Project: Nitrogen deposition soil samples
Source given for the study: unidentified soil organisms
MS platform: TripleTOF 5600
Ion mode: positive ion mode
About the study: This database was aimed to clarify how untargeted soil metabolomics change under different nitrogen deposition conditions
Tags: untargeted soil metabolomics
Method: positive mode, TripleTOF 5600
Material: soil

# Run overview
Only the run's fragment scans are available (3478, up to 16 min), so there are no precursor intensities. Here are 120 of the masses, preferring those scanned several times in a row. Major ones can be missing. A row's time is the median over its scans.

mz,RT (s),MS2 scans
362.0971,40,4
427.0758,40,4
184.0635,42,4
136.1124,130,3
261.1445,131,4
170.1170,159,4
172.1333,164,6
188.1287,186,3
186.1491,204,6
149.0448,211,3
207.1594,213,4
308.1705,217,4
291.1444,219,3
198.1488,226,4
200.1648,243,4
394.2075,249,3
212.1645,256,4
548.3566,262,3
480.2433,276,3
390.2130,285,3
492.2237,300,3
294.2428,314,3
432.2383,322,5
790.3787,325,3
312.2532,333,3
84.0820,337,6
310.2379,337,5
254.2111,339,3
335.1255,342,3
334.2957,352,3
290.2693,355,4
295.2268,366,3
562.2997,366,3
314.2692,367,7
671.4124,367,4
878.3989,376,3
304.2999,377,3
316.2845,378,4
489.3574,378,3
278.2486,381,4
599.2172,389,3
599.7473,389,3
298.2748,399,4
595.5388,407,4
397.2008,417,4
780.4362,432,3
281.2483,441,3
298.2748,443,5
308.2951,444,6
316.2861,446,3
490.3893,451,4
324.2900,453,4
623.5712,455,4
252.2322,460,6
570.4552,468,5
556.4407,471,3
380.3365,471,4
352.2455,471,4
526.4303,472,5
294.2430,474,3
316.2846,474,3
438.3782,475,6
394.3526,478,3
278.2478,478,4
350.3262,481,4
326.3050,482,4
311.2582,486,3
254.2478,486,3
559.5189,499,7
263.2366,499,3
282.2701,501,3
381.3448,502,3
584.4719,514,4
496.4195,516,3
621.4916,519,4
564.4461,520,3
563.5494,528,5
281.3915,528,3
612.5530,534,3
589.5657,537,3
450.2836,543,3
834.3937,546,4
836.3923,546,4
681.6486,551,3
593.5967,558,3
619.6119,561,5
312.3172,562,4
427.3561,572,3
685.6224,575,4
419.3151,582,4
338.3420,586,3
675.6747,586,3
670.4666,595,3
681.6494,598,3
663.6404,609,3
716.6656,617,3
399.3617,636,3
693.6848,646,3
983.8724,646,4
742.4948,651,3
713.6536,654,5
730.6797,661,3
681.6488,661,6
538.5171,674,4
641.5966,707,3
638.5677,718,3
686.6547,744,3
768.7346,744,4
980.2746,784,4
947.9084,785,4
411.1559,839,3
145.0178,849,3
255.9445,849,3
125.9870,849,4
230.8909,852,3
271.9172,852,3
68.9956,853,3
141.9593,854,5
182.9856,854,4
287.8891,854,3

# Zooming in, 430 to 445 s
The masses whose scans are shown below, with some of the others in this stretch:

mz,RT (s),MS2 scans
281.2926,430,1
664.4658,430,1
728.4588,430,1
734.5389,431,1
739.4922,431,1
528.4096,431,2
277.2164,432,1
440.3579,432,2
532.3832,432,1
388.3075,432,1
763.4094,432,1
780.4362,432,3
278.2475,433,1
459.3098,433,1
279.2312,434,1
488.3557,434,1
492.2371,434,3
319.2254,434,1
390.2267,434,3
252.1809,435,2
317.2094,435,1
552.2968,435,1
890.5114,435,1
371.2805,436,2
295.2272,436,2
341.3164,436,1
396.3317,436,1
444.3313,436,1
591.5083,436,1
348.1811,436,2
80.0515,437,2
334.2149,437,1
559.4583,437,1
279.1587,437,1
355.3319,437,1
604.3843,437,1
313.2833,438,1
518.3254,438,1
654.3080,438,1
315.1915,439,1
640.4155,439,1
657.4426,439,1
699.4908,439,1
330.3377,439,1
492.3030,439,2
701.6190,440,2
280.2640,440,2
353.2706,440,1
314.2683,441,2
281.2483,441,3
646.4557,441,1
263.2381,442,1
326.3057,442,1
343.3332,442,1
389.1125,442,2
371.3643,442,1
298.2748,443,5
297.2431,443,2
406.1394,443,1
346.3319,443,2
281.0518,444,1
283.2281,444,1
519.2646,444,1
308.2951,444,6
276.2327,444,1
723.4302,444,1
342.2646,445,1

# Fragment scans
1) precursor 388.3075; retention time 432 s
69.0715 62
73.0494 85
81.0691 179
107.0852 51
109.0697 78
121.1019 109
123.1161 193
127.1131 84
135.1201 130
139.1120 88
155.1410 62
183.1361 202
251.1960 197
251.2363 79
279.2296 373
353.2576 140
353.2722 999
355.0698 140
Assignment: Tentatively the lipid MG 18:2;O (C21H38O5, [M+NH4]+). A better scan would help confirm this. Estimated probability 0.52.
Annotated peaks:
- 69.0715 C5H9+
- 81.0691 C6H9+
- 107.0852 C8H11+
- 121.1019 C9H13+
- 123.1161 C9H15+
- 127.1131 C8H15O+
- 139.1120 C9H15O+
- 251.2363 C17H31O+
- 279.2296 C18H31O2+
- 353.2722 C21H37O4+ loss of H2O + NH3

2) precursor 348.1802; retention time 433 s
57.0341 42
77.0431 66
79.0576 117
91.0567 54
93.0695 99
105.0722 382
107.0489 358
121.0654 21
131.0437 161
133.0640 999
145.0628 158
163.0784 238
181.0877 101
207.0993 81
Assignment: C19H26NO5+; most likely C19H22O5 as [M+NH4]+. No structure assigned. A better scan would help confirm this. Estimated probability 0.82.
Annotated peaks:
- 57.0341 C3H5O+
- 93.0695 C7H9+
- 107.0489 C7H7O+
- 133.0640 C9H9O+
- 181.0877 C10H13O3+

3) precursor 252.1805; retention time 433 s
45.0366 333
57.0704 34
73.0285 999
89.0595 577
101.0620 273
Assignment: Tentatively 2-[2-(2-butoxyethoxy)ethoxy]ethyl formate, CCCCOCCOCCOCCOC=O or a related isomer (C11H22O5, [M+NH4]+). Estimated probability 0.52. Likely class: Carboxylic acids and derivatives.
Annotated peaks:
- 73.0285 C3H5O2+
- 89.0595 C4H9O2+
Structure candidates for C11H22O5 [M+NH4]+, most likely first:
- 2-[2-(2-butoxyethoxy)ethoxy]ethyl formate, CCCCOCCOCCOCCOC=O 0.41
- other 0.59

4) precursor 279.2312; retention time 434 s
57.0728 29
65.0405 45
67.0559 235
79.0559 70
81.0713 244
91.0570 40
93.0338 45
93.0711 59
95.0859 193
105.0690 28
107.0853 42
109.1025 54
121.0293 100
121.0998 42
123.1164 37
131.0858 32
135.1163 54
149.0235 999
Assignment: Tentative composition C18H31O2+. Some main peaks are unassigned, so the spectrum may be mixed.

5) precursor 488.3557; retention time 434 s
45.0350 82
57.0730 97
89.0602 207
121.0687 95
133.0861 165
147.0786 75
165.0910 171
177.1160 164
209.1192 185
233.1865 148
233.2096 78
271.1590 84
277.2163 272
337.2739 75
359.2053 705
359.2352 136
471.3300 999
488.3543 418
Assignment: Likely CC(C)(C)CC(C)(C)c1ccc(OCCOCCOCCOCCOCCOCCO)cc1 (C26H46O7, [M+NH4]+). Estimated probability 0.76. Likely class: Benzene and substituted derivatives.
Annotated peaks:
- 45.0350 C2H5O+
- 165.0910 C10H13O2+
- 209.1192 C12H17O3+
- 233.2096 C13H29O3+
- 337.2739 C21H37O3+
- 359.2053 C18H31O7+ (piece *c1ccc(OCCOCCOCCOCCOCCOCCO)cc1)
- 471.3300 C26H47O7+ loss of NH3
- 488.3543 C26H50NO7+ (precursor)
Structure candidates for C26H46O7 [M+NH4]+, most likely first:
- CC(C)(C)CC(C)(C)c1ccc(OCCOCCOCCOCCOCCOCCO)cc1 0.76
- other 0.24

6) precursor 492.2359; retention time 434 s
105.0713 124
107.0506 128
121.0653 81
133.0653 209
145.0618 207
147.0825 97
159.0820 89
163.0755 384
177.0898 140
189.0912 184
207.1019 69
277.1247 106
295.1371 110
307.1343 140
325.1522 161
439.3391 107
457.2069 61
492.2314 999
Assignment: Unknown.

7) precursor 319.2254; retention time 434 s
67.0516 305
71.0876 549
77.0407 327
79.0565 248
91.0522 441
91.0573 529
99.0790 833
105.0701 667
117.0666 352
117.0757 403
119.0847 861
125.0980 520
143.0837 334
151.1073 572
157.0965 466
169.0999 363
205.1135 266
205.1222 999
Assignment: Composition C18H32NaO3+; not identified further. This ion alone may not settle the call. Estimated probability 0.96.
Annotated peaks:
- 99.0790 C6H11O+
- 105.0701 C8H9+
- 205.1222 C11H18NaO2+

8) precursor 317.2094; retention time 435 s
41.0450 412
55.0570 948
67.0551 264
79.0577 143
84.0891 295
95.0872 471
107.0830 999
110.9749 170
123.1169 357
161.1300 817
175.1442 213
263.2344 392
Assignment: Low-mass fragments fit 95.0872 C7H11+, 67.0551 C5H7+.

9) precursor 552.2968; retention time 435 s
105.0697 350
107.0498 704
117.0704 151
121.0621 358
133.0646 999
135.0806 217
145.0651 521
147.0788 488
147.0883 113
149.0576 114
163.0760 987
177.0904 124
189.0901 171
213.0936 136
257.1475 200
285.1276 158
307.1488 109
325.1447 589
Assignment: Low-mass fragments fit 117.0704 C9H9+.

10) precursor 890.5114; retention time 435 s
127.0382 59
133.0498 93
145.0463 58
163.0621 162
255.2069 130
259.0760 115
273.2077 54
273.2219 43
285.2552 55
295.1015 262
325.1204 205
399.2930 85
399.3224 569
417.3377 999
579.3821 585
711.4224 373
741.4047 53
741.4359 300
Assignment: Composition C44H76NO17+; not identified further. Estimated probability 0.91. Likely class: Steroids and steroid derivatives.
Annotated peaks:
- 127.0382 C6H7O3+
- 133.0498 C5H9O4+
- 259.0760 C18H11O2+
- 273.2077 C15H29O4+
- 273.2219 C19H29O+
- 285.2552 C21H33+
- 295.1015 C11H19O9+
- 325.1204 C23H17O2+
- 399.3224 C27H43O2+
- 417.3377 C27H45O3+
- 711.4224 C34H63O15+
- 741.4047 C38H61O14+
- 741.4359 C39H65O13+

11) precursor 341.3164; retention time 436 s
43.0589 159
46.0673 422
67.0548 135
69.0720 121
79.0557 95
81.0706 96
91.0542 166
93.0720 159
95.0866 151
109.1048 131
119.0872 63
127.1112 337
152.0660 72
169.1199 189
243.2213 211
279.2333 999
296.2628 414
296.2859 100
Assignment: Tentative composition C20H41N2O2+. A better scan would help confirm this. Some main peaks are unassigned, so the spectrum may be mixed.

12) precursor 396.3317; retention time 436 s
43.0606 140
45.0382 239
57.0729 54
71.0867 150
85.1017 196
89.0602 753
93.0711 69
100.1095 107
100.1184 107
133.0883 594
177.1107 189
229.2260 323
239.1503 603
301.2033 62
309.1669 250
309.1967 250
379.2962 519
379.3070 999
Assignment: Neutral losses: NH3 to 379.3070. Low-mass fragments fit 93.0711 C7H9+, 89.0602 C4H9O2+, 85.1017 C6H13+, 71.0867 C5H11+. Commonly read as 89.0602 (polyethylene glycol unit), though other structures fit.

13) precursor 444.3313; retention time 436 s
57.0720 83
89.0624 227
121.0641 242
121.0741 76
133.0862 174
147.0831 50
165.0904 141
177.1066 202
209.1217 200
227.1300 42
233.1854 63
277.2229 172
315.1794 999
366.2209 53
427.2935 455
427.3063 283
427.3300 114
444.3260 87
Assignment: Tentative composition C24H46NO6+. Estimated probability 0.61.
Annotated peaks:
- 121.0641 C8H9O+
- 165.0904 C10H13O2+
- 315.1794 C16H27O6+
- 427.3063 C24H43O6+ loss of NH3
Structure candidates for C24H42O6 [M+NH4]+, most likely first:
- CCCCCC(C)(C)c1ccc(OCCOCCOCCOCCOCCO)cc1 0.05
- CCCCC(CCC)OCCOCCOCCOCCOCCOc1ccccc1 0.05
- CC(C)(C)CC(C)(C)c1ccc(OCCOCCOCCOCCOCCO)cc1 0.03
- other 0.87

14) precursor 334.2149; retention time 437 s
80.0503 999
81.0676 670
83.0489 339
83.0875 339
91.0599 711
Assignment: [M+Na]+ of C21H29NO; best candidate, uncertain: CCCCCn1cc(C(=O)C2C(C)(C)C2(C)C)c2ccccc21. Estimated probability 0.60.
Annotated peaks:
- 80.0503 C5H6N+
- 83.0489 C5H7O+
Structure candidates for C21H29NO [M+Na]+, most likely first:
- CCCCCn1cc(C(=O)C2C(C)(C)C2(C)C)c2ccccc21 0.60
- other 0.40

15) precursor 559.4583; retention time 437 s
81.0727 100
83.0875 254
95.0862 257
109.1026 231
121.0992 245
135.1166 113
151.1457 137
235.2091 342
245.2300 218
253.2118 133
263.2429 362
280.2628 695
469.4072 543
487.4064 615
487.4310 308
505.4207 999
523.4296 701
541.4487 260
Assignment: Tentative composition C32H63O7+. A better scan would help confirm this.

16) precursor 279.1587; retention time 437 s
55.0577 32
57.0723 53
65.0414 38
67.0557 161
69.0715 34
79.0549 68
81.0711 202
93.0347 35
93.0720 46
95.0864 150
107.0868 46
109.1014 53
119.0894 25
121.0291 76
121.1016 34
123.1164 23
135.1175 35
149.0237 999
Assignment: [M+H]+ of C16H22O4. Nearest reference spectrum Dibutyl phthalate, CCCCOC(=O)c1ccccc1C(=O)OCCCC; the fit is partial, so an isomer is as likely. (Benzenoids > Benzene and substituted derivatives).
Annotated peaks:
- 67.0557 C5H7+
- 69.0715 C5H9+
- 79.0549 C6H7+
- 81.0711 C6H9+
- 95.0864 C7H11+
- 109.1014 C8H13+
- 121.0291 C7H5O2+
- 121.1016 C9H13+
- 123.1164 C9H15+
- 135.1175 C10H15+
- 149.0237 C8H5O3+

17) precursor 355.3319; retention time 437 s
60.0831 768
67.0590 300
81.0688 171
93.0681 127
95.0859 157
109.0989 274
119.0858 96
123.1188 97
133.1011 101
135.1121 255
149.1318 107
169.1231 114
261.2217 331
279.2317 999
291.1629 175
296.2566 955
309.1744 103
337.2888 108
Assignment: Tentative composition C21H43N2O2+. Some main peaks are unassigned, so the spectrum may be mixed.

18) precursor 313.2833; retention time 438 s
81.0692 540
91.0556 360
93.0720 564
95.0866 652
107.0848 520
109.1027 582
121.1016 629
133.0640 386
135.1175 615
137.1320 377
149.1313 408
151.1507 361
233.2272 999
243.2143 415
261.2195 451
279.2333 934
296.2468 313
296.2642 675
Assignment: Low-mass fragments fit 109.1027 C8H13+, 95.0866 C7H11+.

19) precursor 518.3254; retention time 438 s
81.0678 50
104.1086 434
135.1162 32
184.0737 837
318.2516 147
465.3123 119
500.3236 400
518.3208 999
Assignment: C26H49NO7P+; most likely C26H48NO7P as [M+H]+. No structure assigned. Estimated probability 0.83. Likely class: Glycerophospholipids.
Annotated peaks:
- 104.1086 C5H14NO+
- 184.0737 C5H15NO4P+
- 518.3208 C26H49NO7P+ (precursor)

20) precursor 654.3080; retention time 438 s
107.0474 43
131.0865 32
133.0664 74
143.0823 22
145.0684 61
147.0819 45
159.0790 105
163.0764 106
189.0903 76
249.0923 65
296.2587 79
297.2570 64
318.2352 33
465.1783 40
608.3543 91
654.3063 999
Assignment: Tentative composition C39H44NO8+. A better scan would help confirm this. Estimated probability 0.73.
Annotated peaks:
- 131.0865 C10H11+
- 133.0664 C9H9O+
- 147.0819 C10H11O+
- 159.0790 C11H11O+
- 163.0764 C10H11O2+
- 189.0903 C12H13O2+
- 249.0923 C17H13O2+
- 297.2570 C22H33+
- 654.3063 C39H44NO8+ (precursor)

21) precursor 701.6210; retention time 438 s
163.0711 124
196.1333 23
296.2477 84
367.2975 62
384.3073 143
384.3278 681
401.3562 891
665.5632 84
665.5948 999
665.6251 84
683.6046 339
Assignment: Tentatively CCCCCCC(O)CCCCCCCCCCC(=O)NCc1cccc(CNC(=O)CCCCCCCCCCC(O)CCCCCC)c1 or a related isomer (C44H80N2O4, [M+H]+). Estimated probability 0.54. Likely class: Fatty Acyls.
Annotated peaks:
- 163.0711 C5H11N2O4+
- 384.3073 C22H42NO4+
- 384.3278 C26H42NO+
- 401.3562 C26H45N2O+
- 665.5948 C44H77N2O2+ loss of 2 H2O
- 683.6046 C44H79N2O3+ loss of H2O

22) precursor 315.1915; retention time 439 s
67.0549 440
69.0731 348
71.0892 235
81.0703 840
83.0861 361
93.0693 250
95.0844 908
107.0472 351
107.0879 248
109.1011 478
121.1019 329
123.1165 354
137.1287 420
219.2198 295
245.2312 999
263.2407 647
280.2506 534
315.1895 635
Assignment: Low-mass fragments fit 121.1019 C9H13+, 83.0861 C6H11+, 81.0703 C6H9+, 67.0549 C5H7+.

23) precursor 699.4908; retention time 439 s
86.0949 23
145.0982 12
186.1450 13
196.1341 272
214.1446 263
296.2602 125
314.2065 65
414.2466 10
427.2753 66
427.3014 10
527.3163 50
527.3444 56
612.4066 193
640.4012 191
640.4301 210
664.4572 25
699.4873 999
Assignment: Composition C36H67N4O9+; not identified further. Estimated probability 0.96. Likely class: Peptidomimetics.
Annotated peaks:
- 86.0949 C5H12N+
- 145.0982 C6H13N2O2+
- 196.1341 C11H18NO2+
- 214.1446 C11H20NO3+
- 296.2602 C18H34NO2+
- 314.2065 C15H28N3O4+
- 427.2753 C17H39N4O8+
- 527.3163 C28H47O9+
- 527.3444 C26H47N4O7+
- 612.4066 C33H58NO9+ loss of C3H9N3
- 664.4572 C36H62N3O8+ loss of H2O + NH3
- 699.4873 C36H67N4O9+ (precursor)

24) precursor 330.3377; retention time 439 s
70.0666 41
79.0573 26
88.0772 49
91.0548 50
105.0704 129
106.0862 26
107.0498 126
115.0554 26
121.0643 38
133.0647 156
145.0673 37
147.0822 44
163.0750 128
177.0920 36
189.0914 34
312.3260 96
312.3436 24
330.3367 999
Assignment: Tentative composition C20H44NO2+.

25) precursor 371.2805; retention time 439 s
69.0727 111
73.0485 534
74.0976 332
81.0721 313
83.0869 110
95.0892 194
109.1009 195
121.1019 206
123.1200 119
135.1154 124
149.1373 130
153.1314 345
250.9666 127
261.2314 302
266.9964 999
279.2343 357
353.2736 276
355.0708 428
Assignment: Elutes with scan 1, and together they fit one molecule, C21H38O5, as [M+NH4]+ there and [M+H]+ here. That would make the ion C21H39O5+.

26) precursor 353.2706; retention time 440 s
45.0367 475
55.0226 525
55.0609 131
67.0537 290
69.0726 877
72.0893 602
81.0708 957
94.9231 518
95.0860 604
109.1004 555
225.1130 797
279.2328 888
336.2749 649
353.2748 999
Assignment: Tentative composition C21H37O4+. A better scan would help confirm this. Estimated probability 0.89.
Annotated peaks:
- 67.0537 C5H7+
- 81.0708 C6H9+
- 95.0860 C7H11+
- 109.1004 C8H13+
- 225.1130 C12H17O4+
- 279.2328 C18H31O2+ loss of C3H6O2

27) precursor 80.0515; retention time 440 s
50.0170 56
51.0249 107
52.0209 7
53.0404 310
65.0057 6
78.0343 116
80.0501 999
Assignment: Composition C5H6N+; not identified further.

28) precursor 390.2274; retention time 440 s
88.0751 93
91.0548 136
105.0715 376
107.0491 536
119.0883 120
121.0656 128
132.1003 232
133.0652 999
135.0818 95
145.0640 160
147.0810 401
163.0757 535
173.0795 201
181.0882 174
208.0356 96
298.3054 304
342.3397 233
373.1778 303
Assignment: Tentative composition C22H32NO5+. Estimated probability 0.82.
Annotated peaks:
- 91.0548 C7H7+
- 105.0715 C8H9+
- 107.0491 C7H7O+
- 121.0656 C8H9O+
- 133.0652 C9H9O+
- 135.0818 C9H11O+
- 145.0640 C10H9O+
- 147.0810 C10H11O+
- 163.0757 C10H11O2+
- 173.0795 C8H13O4+

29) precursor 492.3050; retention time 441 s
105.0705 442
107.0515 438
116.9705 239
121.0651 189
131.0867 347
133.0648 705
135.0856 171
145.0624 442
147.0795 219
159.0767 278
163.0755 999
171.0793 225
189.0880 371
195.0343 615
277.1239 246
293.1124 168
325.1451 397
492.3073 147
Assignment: Low-mass fragments fit 105.0705 C8H9+.

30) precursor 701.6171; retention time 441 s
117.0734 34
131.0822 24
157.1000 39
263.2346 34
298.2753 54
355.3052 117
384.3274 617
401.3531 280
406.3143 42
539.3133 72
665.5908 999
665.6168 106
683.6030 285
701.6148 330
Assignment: Tentative composition C44H81N2O4+. Estimated probability 0.83. Likely class: Fatty Acyls.
Annotated peaks:
- 298.2753 C18H36NO2+
- 384.3274 C26H42NO+
- 401.3531 C26H45N2O+
- 683.6030 C44H79N2O3+ loss of H2O
- 701.6148 C44H81N2O4+ (precursor)

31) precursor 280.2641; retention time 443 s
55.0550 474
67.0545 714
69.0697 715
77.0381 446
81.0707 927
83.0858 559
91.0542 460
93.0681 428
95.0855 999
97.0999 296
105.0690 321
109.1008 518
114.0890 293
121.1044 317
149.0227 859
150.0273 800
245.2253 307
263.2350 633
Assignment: Tentatively the lipid FA 18:2 amide (C18H33NO, [M+H]+). Estimated probability 0.52.
Annotated peaks:
- 55.0550 C4H7+
- 67.0545 C5H7+
- 69.0697 C5H9+
- 77.0381 C6H5+
- 81.0707 C6H9+
- 83.0858 C6H11+
- 91.0542 C7H7+
- 95.0855 C7H11+
- 97.0999 C7H13+
- 105.0690 C8H9+
- 109.1008 C8H13+
- 245.2253 C18H29+ loss of H2O + NH3
- 263.2350 C18H31O+ loss of NH3

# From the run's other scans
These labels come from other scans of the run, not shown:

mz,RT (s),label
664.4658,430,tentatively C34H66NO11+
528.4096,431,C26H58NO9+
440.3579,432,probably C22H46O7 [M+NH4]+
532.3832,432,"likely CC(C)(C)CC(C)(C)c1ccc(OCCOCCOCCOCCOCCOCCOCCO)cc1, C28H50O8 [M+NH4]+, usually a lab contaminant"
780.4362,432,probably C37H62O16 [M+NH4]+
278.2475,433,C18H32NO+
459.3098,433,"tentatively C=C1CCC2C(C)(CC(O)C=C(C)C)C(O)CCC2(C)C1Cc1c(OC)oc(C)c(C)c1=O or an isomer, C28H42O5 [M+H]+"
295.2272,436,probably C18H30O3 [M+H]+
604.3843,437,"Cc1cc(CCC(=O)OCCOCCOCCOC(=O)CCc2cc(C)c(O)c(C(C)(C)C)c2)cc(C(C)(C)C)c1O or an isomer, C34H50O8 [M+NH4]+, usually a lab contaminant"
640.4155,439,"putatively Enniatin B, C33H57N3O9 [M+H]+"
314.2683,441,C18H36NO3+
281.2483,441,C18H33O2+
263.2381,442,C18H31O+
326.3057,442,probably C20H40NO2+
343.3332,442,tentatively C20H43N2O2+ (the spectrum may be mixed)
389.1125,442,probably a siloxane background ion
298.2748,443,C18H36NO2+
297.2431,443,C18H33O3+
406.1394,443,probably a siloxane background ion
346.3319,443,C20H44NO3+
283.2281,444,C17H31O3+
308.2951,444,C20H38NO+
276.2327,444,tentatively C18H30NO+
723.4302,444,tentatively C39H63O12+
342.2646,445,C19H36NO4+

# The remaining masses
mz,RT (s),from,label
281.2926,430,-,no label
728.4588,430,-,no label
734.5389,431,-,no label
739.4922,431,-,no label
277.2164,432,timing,probably [M+H-H2O]+ of the molecule that gives 295.2272 (C18H30O3)
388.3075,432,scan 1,"tentatively MG 18:2;O, C21H38O5 [M+NH4]+"
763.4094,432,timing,probably [M+H]+ of the molecule that gives 780.4362 (C37H62O16)
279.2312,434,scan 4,tentatively C18H31O2+ (the spectrum may be mixed)
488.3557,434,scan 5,"likely CC(C)(C)CC(C)(C)c1ccc(OCCOCCOCCOCCOCCOCCO)cc1, C26H46O7 [M+NH4]+, usually a lab contaminant"
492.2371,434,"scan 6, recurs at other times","no label (perhaps background, or a peak's tail)"
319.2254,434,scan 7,probably C18H32NaO3+
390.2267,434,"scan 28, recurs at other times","tentatively C22H32NO5+ (perhaps background, or a peak's tail)"
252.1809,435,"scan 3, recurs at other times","tentatively 2-[2-(2-butoxyethoxy)ethoxy]ethyl formate or an isomer, C11H22O5 [M+NH4]+, usually a lab contaminant (perhaps background, or a peak's tail)"
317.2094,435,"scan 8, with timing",probably [M+Na]+ of the molecule that gives 295.2272 (C18H30O3)
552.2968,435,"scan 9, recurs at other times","no label (perhaps background, or a peak's tail)"
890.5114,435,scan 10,C44H76NO17+
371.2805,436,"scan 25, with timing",probably [M+H]+ of the molecule that gives 388.3075 (tentatively MG 18:2;O)
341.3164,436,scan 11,tentatively C20H41N2O2+ (the spectrum may be mixed)
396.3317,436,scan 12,no label
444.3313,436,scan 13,tentatively C24H46NO6+
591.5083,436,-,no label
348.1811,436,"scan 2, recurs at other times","probably C19H22O5 [M+NH4]+ (perhaps background, or a peak's tail)"
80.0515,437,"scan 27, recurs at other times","probably C5H6N+ (perhaps background, or a peak's tail)"
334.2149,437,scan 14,"tentatively CCCCCn1cc(C(=O)C2C(C)(C)C2(C)C)c2ccccc21, C21H29NO [M+Na]+"
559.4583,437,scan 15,tentatively C32H63O7+
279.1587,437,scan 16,"tentatively Dibutyl phthalate or an isomer, C16H22O4 [M+H]+, usually a lab contaminant"
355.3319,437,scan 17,tentatively C21H43N2O2+ (the spectrum may be mixed)
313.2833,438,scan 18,no label
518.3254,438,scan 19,probably C26H48NO7P [M+H]+
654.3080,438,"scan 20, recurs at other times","tentatively C39H44NO8+ (perhaps background, or a peak's tail)"
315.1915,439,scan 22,no label
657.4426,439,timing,probably [M+NH4]+ of the molecule that gives 640.4155 (putatively Enniatin B)
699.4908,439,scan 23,C36H67N4O9+
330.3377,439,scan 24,tentatively C20H44NO2+
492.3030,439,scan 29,no label
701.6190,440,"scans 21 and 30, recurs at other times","tentatively CCCCCCC(O)CCCCCCCCCCC(=O)NCc1cccc(CNC(=O)CCCCCCCCCCC(O)CCCCCC)c1 or an isomer, C44H80N2O4 [M+H]+, usually a lab contaminant (perhaps background, or a peak's tail)"
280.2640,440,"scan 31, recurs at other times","tentatively FA 18:2 amide, C18H33NO [M+H]+ (perhaps background, or a peak's tail)"
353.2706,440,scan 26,tentatively C21H37O4+
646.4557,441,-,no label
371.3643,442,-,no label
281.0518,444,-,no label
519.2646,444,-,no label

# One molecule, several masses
- At 432 s, 2 masses probably come from one molecule, tentatively MG 18:2;O (C21H38O5): 388.3075 [M+NH4]+ and 371.2805 [M+H]+.
- At 432 s, 2 masses probably come from one molecule, C37H62O16: 780.4362 [M+NH4]+ and 763.4094 [M+H]+.
- At 436 s, 3 masses probably come from one molecule, C18H30O3: 295.2272 [M+H]+, 317.2094 [M+Na]+ and 277.2164 [M+H-H2O]+.
- At 439 s, 2 masses probably come from one molecule, putatively Enniatin B (C33H57N3O9): 640.4155 [M+H]+ and 657.4426 [M+NH4]+.